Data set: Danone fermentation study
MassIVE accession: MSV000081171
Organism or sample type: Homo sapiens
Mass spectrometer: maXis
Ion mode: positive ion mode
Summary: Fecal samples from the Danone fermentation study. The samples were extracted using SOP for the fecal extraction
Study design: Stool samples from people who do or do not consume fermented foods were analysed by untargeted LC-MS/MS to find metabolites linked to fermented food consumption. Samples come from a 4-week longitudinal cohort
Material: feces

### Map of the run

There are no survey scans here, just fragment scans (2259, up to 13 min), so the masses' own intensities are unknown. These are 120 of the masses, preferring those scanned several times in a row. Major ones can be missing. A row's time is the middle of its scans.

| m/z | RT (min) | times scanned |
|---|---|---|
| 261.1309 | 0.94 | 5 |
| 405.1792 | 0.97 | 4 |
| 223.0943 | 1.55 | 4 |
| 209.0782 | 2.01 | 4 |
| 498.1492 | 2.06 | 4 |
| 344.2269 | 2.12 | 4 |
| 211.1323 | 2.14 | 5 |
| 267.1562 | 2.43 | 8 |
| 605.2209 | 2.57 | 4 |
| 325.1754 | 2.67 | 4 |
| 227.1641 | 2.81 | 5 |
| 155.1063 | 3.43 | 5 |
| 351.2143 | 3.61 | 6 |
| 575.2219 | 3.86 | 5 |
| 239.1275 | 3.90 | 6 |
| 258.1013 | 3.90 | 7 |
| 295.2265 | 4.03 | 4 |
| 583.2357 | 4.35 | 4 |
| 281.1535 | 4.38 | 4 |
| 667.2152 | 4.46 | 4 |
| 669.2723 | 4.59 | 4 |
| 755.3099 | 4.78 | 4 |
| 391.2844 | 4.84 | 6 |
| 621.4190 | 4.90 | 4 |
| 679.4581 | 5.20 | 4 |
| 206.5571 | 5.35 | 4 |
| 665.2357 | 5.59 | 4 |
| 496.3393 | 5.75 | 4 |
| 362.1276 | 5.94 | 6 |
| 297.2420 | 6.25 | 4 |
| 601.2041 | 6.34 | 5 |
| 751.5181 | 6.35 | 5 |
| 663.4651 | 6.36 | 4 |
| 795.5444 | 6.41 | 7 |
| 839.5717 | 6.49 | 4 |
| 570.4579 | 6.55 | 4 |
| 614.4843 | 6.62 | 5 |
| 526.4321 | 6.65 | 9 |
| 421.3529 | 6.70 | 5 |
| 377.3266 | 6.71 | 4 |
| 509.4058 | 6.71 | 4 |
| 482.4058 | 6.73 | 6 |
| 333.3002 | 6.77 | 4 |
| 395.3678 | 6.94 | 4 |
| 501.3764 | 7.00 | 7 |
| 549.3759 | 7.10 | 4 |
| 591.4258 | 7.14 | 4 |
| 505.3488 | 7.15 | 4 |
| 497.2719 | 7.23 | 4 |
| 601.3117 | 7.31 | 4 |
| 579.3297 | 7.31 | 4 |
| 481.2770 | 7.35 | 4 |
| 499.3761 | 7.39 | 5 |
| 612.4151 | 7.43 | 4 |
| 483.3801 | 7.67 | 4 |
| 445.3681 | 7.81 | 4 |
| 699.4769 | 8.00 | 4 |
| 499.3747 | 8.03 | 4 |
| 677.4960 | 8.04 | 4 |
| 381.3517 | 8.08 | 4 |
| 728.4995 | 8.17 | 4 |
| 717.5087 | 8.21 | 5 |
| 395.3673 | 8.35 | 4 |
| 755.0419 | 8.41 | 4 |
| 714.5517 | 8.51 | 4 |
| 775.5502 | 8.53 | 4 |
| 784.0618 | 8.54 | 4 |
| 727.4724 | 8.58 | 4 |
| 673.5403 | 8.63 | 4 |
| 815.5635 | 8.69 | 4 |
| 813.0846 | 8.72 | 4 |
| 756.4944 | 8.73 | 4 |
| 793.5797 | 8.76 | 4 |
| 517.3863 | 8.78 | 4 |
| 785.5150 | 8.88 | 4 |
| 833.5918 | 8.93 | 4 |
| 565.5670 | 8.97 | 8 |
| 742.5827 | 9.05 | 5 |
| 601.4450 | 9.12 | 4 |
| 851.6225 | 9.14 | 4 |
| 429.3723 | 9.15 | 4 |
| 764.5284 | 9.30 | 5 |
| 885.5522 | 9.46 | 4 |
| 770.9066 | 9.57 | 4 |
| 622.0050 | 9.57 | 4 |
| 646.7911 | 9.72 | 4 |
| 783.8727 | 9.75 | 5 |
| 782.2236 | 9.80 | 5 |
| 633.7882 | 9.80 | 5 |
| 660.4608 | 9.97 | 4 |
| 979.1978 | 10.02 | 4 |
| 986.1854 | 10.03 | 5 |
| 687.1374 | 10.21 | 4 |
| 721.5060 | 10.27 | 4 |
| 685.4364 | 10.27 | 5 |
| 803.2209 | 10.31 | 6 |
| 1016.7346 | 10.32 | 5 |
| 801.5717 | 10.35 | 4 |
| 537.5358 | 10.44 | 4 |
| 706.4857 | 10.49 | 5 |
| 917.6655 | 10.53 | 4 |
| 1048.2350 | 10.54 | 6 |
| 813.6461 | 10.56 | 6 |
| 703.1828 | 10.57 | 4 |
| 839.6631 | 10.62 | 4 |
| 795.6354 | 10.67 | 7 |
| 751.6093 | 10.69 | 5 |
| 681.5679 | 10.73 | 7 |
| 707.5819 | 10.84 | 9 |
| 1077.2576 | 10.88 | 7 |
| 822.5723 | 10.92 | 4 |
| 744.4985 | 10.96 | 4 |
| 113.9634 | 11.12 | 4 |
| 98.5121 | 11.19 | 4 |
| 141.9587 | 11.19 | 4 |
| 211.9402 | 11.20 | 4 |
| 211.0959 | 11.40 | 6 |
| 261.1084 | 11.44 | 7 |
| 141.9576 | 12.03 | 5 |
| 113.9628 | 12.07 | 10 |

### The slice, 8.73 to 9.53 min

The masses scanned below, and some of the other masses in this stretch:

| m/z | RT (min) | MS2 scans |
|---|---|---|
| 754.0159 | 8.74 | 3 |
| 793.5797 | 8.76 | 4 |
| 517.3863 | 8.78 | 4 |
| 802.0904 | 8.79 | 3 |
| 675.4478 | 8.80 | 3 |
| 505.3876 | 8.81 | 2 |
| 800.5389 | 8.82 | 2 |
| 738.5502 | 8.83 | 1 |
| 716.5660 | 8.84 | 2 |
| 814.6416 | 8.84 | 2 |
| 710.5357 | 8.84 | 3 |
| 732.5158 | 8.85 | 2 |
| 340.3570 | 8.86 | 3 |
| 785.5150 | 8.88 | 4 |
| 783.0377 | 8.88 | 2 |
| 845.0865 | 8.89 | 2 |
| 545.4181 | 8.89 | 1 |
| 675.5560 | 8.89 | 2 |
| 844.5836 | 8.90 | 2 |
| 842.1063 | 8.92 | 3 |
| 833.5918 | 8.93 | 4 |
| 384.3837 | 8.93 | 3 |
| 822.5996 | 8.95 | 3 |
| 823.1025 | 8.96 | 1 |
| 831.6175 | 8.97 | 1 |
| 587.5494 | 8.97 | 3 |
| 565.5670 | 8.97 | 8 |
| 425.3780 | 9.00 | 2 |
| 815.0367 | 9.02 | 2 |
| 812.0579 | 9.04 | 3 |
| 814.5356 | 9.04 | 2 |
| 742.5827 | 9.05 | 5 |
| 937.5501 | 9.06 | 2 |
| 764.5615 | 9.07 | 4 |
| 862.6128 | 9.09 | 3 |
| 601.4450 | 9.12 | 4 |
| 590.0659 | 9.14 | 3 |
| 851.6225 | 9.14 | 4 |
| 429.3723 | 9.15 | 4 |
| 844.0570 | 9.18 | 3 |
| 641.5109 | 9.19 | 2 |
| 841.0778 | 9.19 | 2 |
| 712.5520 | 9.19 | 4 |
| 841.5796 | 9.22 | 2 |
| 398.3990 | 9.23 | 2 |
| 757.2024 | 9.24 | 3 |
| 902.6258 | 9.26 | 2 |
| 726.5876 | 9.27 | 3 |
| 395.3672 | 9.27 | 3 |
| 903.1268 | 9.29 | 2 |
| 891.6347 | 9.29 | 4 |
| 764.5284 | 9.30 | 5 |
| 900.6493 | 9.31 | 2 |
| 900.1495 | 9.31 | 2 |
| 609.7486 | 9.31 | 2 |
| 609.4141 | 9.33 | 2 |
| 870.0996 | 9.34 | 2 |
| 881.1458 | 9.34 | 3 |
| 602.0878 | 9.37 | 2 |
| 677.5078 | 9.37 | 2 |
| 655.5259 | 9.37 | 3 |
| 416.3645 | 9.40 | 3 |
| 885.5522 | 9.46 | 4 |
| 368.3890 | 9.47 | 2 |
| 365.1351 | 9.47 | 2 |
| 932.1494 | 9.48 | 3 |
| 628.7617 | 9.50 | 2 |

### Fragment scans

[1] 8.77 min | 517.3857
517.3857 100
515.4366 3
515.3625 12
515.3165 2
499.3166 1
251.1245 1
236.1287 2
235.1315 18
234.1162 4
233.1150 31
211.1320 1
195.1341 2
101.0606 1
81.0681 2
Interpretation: Likely formula C30H54O5 ([M+Na]+, ion C30H54NaO5+). A better scan would help confirm this. (p = 0.82).
Fragment ions:
- 211.1320 C12H19O3+
- 233.1150 C12H18NaO3+
- 251.1245 C12H20NaO4+
- 517.3857 precursor

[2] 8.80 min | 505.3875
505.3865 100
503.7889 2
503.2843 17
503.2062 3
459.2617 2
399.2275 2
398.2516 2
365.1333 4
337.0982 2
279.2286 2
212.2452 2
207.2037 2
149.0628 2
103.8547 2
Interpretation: No formula scored well. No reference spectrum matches.

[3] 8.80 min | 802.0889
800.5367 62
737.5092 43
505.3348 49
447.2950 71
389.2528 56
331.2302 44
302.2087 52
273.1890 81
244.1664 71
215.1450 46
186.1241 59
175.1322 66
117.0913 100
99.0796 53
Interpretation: By mass alone: 117.0913 C6H13O2+. No formula scored well. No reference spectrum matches.

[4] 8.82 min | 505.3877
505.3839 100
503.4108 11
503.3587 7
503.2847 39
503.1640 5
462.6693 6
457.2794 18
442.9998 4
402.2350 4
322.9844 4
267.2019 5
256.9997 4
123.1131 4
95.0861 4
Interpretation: By mass alone: 95.0861 C7H11+. No formula scored well. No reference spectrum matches.

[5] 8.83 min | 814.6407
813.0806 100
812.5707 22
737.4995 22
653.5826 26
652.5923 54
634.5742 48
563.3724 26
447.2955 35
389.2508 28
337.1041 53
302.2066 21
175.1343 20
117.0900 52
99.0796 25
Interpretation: Tentative composition C46H88NO10+. A better scan would help confirm this.

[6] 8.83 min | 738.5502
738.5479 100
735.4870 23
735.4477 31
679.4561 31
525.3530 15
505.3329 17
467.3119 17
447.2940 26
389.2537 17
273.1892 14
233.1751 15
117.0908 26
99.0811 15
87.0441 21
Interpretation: The ion is C40H77NNaO9+. This ion alone may not settle the call.

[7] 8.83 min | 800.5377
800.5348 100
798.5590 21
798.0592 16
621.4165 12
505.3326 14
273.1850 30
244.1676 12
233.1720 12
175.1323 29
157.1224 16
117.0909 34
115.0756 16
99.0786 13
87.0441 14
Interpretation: By mass alone: 157.1224 C9H17O2+, 115.0756 C6H11O2+, 87.0441 C4H7O2+. No formula scored well. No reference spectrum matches.

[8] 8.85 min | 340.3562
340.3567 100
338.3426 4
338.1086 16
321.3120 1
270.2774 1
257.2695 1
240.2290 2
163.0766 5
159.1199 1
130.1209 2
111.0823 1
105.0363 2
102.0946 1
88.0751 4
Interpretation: Tentative composition C22H46NO+.

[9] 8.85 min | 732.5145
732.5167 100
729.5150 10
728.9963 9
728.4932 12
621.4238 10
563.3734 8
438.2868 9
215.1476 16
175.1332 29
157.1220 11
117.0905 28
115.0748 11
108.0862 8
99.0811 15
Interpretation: Tentative composition C44H71NNaO6+. This ion alone may not settle the call. (p = 0.72).
Fragment ions:
- 99.0811 C6H11O+
- 115.0748 C6H11O2+
- 117.0905 C6H13O2+
- 157.1220 C9H17O2+
- 175.1332 C9H19O3+
- 438.2868 C24H40NO6+
- 563.3734 C36H51O5+
- 732.5167 precursor

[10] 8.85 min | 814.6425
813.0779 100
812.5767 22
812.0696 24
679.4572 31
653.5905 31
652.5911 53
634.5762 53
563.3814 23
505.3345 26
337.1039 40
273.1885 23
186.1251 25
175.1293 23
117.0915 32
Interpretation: Tentative composition C46H88NO10+. A better scan would help confirm this.

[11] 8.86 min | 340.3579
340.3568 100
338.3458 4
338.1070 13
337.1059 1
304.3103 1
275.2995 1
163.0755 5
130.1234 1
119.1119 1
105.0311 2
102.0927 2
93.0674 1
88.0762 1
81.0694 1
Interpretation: Tentative composition C22H46NO+.

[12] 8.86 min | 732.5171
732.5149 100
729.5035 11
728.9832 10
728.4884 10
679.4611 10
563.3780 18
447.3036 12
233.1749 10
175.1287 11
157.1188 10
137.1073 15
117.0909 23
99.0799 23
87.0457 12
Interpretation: Tentative composition C44H71NNaO6+. This ion alone may not settle the call.

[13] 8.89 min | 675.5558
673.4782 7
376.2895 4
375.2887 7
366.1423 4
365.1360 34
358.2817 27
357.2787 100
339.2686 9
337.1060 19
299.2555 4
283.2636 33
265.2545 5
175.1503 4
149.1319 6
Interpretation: Tentative composition C42H75O6+. (p = 0.68).
Fragment ions:
- 149.1319 C11H17+
- 283.2636 C18H35O2+
- 339.2686 C24H35O+
- 357.2787 C24H37O2+
- 375.2887 C24H39O3+
Chance of each structure for C42H74O6 [M+H]+:
- CCCCCCC(O)CCCCCCCCCCC(=O)OC1CCC2(C)C(CCC3C2CC(O)C2(C)C(C(C)CCC(=O)O)CCC32)C1 (in silico): 7%
- CCCCCCC(O)CCCCCCCCCCC(=O)OC1CCC2(C)C(C1)CC(O)C1C2CCC2(C)C(C(C)CCC(=O)O)CCC12 (in silico): 4%
- other: 89%

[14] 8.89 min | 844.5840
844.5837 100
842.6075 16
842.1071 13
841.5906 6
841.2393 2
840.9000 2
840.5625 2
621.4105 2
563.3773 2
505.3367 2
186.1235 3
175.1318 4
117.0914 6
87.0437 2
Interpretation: By mass alone: 117.0914 C6H13O2+, 87.0437 C4H7O2+. No formula scored well. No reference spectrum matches.

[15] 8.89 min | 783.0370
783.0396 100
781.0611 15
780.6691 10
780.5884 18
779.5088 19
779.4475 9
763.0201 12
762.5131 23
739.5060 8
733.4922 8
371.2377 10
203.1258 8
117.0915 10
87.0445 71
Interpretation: By mass alone: 117.0915 C6H13O2+, 87.0445 C4H7O2+. No formula scored well. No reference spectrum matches.

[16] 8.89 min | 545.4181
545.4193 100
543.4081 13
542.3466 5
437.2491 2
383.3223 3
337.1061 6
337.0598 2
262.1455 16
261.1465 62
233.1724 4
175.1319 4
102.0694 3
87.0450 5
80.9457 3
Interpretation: Tentative composition C34H57O5+. A better scan would help confirm this.

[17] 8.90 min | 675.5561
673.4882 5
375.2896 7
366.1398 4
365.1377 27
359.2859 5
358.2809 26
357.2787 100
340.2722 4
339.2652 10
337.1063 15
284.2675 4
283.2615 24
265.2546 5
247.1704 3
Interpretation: Tentative composition C42H75O6+. (p = 0.68).
Fragment ions:
- 283.2615 C18H35O2+
- 357.2787 C24H37O2+
- 375.2896 C24H39O3+
Chance of each structure for C42H74O6 [M+H]+:
- CCCCCCC(O)CCCCCCCCCCC(=O)OC1CCC2(C)C(CCC3C2CC(O)C2(C)C(C(C)CCC(=O)O)CCC32)C1 (in silico): 7%
- CCCCCCC(O)CCCCCCCCCCC(=O)OC1CCC2(C)C(C1)CC(O)C1C2CCC2(C)C(C(C)CCC(=O)O)CCC12 (in silico): 4%
- other: 89%

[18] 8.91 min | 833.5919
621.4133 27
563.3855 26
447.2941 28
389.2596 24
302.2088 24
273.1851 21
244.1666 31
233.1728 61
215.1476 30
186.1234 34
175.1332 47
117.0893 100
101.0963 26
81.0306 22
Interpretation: By mass alone: 101.0963 C6H13O+. No formula scored well. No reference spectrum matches.

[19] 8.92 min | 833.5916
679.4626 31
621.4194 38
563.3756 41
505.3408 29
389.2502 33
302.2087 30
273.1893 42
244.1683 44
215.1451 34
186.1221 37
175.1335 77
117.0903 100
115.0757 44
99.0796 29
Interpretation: By mass alone: 115.0757 C6H11O2+. No formula scored well. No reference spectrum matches.

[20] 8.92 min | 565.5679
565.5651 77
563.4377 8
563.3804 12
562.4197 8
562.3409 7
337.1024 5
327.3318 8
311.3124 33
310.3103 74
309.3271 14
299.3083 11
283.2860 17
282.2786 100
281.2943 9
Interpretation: Tentatively N-[2-(hexadecanoylamino)ethyl]octadecanamide, CCCCCCCCCCCCCCCCCC(=O)NCCNC(=O)CCCCCCCCCCCCCCC or a related isomer (C36H72N2O2, [M+H]+). (p = 0.60).
Fragment ions:
- 281.2943 C18H37N2+
- 282.2786 C18H36NO+
- 309.3271 C20H41N2+
- 310.3103 C20H40NO+
- 565.5651 precursor

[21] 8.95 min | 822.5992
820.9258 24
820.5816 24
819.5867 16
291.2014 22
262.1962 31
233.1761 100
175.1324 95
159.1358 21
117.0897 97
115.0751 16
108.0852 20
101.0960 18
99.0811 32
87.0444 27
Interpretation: By mass alone: 99.0811 C6H11O+, 87.0444 C4H7O2+. No formula scored well. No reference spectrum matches.

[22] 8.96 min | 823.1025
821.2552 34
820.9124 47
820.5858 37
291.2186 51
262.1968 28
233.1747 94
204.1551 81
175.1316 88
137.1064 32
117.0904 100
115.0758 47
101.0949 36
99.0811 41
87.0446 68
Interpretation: By mass alone: 137.1064 C8H13N2+, 115.0758 C6H11O2+, 99.0811 C6H11O+, 87.0446 C4H7O2+. No formula scored well. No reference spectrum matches.

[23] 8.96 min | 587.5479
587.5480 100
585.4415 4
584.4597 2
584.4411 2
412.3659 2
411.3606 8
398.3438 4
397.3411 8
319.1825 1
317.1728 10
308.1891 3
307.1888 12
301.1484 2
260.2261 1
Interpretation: Appears at about the same time as scan 20, and together they fit one molecule, C36H72N2O2, as [M+H]+ there and [M+Na]+ here. That would make the ion C36H72N2NaO2+.

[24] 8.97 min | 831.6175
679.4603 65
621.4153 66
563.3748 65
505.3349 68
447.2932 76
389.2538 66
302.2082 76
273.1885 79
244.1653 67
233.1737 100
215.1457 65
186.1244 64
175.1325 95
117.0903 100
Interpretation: No formula scored well. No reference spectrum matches.

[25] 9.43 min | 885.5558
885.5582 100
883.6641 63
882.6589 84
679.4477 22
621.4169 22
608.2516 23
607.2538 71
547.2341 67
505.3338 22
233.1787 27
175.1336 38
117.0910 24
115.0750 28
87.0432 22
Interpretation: By mass alone: 117.0910 C6H13O2+, 87.0432 C4H7O2+. No formula scored well. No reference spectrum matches.

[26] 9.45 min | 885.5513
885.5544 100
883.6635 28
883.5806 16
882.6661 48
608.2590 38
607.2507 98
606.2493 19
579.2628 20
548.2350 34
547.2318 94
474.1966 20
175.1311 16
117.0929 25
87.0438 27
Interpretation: Likely formula C55H72N4O6 ([M+H]+, ion C55H73N4O6+). (p = 0.75). Likely class: Tetrapyrroles and derivatives.
Fragment ions:
- 87.0438 C4H7O2+
- 474.1966 C34H24N3+
- 547.2318 C33H31N4O4+
- 579.2628 C34H35N4O5+
- 606.2493 C35H34N4O6+•
- 608.2590 C35H36N4O6+•
- 885.5544 precursor
Chance of each structure for C55H72N4O6 [M+H]+:
- Pheophytin-b, C=Cc1c(C)c2cc3nc(c4c5[nH]c(cc6nc(cc1[nH]2)C(C=O)=C6CC)c(C)c5C(=O)C4C(=O)OC)C(CCC(=O)OCC=C(C)CCCC(C)CCCC(C)CCCC(C)C)C3C: 20%
- C=CC1=C(C)c2cc3[nH]c(c4c5nc(cc6[nH]c(cc1n2)c(C=O)c6CC)C(C)=C5C(=O)C4C(=O)OC)C(CCC(=O)OCC=C(C)CCCC(C)CCCC(C)CCCC(C)C)C3C: 10%
- C=CC1=C(C)C2=NC1=CC1=NC(=C(CC)C1=CO)C=c1[nH]c3c(c1C)C(=O)C(C(=O)OC)C=3C1=NC(=C2)C(C)C1CCC(=O)OCC=C(C)CCCC(C)CCCC(C)CCCC(C)C: 4%
- C=Cc1c(C=O)c2cc3nc(c4c5[nH]c(cc6nc(cc1[nH]2)C(C)=C6CC)c(C)c5C(O)=C4C(=O)OC)C(CCC(=O)OCC=C(C)CCCC(C)CCCC(C)CCCC(C)C)C3C: 4%
- CCC1=C(C)c2cc3[nH]c(cc4nc(c5c6[nH]c(cc1n2)c(C)c6C(O)=C5C(=O)OC)C(CCC(=O)OCC=C(C)CCCC(C)CCCC(C)CCCC(C)C)=C4C)c(C)c3C(C)=O: 4%
- other: 58%

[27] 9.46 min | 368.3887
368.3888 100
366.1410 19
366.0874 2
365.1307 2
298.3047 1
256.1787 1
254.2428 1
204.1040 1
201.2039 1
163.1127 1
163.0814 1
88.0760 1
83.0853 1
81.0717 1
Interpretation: By mass alone: 88.0760 C4H10NO+, 83.0853 C6H11+. No formula scored well. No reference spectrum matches.

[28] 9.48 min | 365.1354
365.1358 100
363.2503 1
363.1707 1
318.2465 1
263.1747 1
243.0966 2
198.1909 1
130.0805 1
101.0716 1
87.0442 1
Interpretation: Tentative composition C20H22NaO5+. A better scan would help confirm this.

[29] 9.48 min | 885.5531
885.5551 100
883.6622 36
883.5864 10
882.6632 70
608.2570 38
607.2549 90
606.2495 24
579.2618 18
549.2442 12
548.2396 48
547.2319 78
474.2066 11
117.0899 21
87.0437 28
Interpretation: Likely formula C55H72N4O6 ([M+H]+, ion C55H73N4O6+). (p = 0.78). Likely class: Tetrapyrroles and derivatives.
Fragment ions:
- 87.0437 C4H7O2+
- 117.0899 C6H13O2+
- 474.2066 C32H28NO3+
- 547.2319 C33H31N4O4+
- 548.2396 C35H34NO5+
- 579.2618 C34H35N4O5+
- 606.2495 C35H34N4O6+•
- 607.2549 C35H35N4O6+
- 885.5551 precursor

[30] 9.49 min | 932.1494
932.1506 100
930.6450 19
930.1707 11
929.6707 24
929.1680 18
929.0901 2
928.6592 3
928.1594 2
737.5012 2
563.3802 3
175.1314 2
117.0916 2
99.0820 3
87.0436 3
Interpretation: By mass alone: 117.0916 C6H13O2+, 87.0436 C4H7O2+. No formula scored well. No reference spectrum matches.

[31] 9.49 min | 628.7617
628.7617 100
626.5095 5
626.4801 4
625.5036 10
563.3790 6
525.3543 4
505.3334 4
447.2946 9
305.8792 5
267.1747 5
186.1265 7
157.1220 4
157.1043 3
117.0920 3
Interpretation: Reads as inorganic or metal-containing ion. A better scan would help confirm this. (p = 0.78)

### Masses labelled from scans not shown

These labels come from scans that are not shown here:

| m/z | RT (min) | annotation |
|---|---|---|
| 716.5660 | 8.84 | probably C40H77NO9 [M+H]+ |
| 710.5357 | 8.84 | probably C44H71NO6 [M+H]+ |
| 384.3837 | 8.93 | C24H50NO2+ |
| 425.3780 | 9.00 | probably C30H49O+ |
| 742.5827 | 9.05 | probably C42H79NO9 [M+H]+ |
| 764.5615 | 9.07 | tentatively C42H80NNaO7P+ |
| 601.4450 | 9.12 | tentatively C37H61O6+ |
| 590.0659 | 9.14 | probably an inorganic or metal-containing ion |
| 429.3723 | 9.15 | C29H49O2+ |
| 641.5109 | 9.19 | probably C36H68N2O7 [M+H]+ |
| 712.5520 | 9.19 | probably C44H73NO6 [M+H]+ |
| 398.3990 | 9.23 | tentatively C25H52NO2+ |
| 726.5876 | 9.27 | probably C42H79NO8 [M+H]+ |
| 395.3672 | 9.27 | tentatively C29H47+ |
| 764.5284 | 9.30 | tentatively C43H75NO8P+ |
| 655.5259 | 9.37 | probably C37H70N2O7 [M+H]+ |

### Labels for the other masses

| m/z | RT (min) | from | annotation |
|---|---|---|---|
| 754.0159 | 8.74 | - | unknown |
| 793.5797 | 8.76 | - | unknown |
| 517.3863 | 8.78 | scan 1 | probably C30H54O5 [M+Na]+ |
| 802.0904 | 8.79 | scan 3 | unknown |
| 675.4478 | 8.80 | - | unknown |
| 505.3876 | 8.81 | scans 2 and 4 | unknown |
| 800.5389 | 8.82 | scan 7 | unknown |
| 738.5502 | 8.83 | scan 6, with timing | probably [M+Na]+ of the molecule that gives 716.5660 (C40H77NO9) |
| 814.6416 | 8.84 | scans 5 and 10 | tentatively C46H88NO10+ |
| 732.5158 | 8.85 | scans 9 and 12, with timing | probably [M+Na]+ of the molecule that gives 710.5357 (C44H71NO6) |
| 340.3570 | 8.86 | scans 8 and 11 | tentatively C22H46NO+ |
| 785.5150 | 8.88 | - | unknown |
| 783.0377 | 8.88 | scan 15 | unknown |
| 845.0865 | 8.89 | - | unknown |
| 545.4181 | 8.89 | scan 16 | tentatively C34H57O5+ |
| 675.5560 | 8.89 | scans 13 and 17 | tentatively C42H75O6+ |
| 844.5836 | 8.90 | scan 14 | unknown |
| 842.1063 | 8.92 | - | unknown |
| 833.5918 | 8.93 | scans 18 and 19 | unknown |
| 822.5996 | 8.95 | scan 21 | unknown |
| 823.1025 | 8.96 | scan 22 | unknown |
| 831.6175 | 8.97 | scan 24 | unknown |
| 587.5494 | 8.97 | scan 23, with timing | probably [M+Na]+ of the molecule that gives 565.5670 (tentatively N-[2-(hexadecanoylamino)ethyl]octadecanamide or an isomer), usually a lab contaminant |
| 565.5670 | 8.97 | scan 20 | tentatively N-[2-(hexadecanoylamino)ethyl]octadecanamide or an isomer, C36H72N2O2 [M+H]+, usually a lab contaminant |
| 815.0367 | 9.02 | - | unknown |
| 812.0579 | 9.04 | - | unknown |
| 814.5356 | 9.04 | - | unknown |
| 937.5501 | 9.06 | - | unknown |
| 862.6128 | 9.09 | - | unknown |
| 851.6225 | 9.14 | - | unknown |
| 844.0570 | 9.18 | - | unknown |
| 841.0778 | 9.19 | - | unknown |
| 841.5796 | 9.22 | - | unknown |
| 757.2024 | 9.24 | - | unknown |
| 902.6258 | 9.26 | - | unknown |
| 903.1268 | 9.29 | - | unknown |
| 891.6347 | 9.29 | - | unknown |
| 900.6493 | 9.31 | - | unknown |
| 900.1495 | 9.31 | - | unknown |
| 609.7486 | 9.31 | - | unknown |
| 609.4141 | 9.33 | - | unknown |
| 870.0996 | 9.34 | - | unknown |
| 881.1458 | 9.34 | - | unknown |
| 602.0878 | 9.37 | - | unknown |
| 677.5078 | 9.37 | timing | probably [M+Na]+ of the molecule that gives 655.5259 (C37H70N2O7) |
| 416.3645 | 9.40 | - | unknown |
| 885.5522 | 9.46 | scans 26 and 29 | probably C55H72N4O6 [M+H]+ |
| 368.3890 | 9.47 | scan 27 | unknown |
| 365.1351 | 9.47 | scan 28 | tentatively C20H22NaO5+ |
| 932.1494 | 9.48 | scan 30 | unknown |
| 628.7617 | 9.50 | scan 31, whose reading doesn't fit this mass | unknown |

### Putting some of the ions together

- At 8.84 min, 2 masses probably come from one molecule, C40H77NO9: 716.5660 [M+H]+ and 738.5502 [M+Na]+.
- At 8.84 min, 2 masses probably come from one molecule, C44H71NO6: 710.5357 [M+H]+ and 732.5158 [M+Na]+.
- At 8.97 min, 2 masses probably come from one molecule, tentatively N-[2-(hexadecanoylamino)ethyl]octadecanamide or an isomer (C36H72N2O2), usually a lab contaminant: 565.5670 [M+H]+ and 587.5494 [M+Na]+.
- At 9.37 min, 2 masses probably come from one molecule, C37H70N2O7: 655.5259 [M+H]+ and 677.5078 [M+Na]+.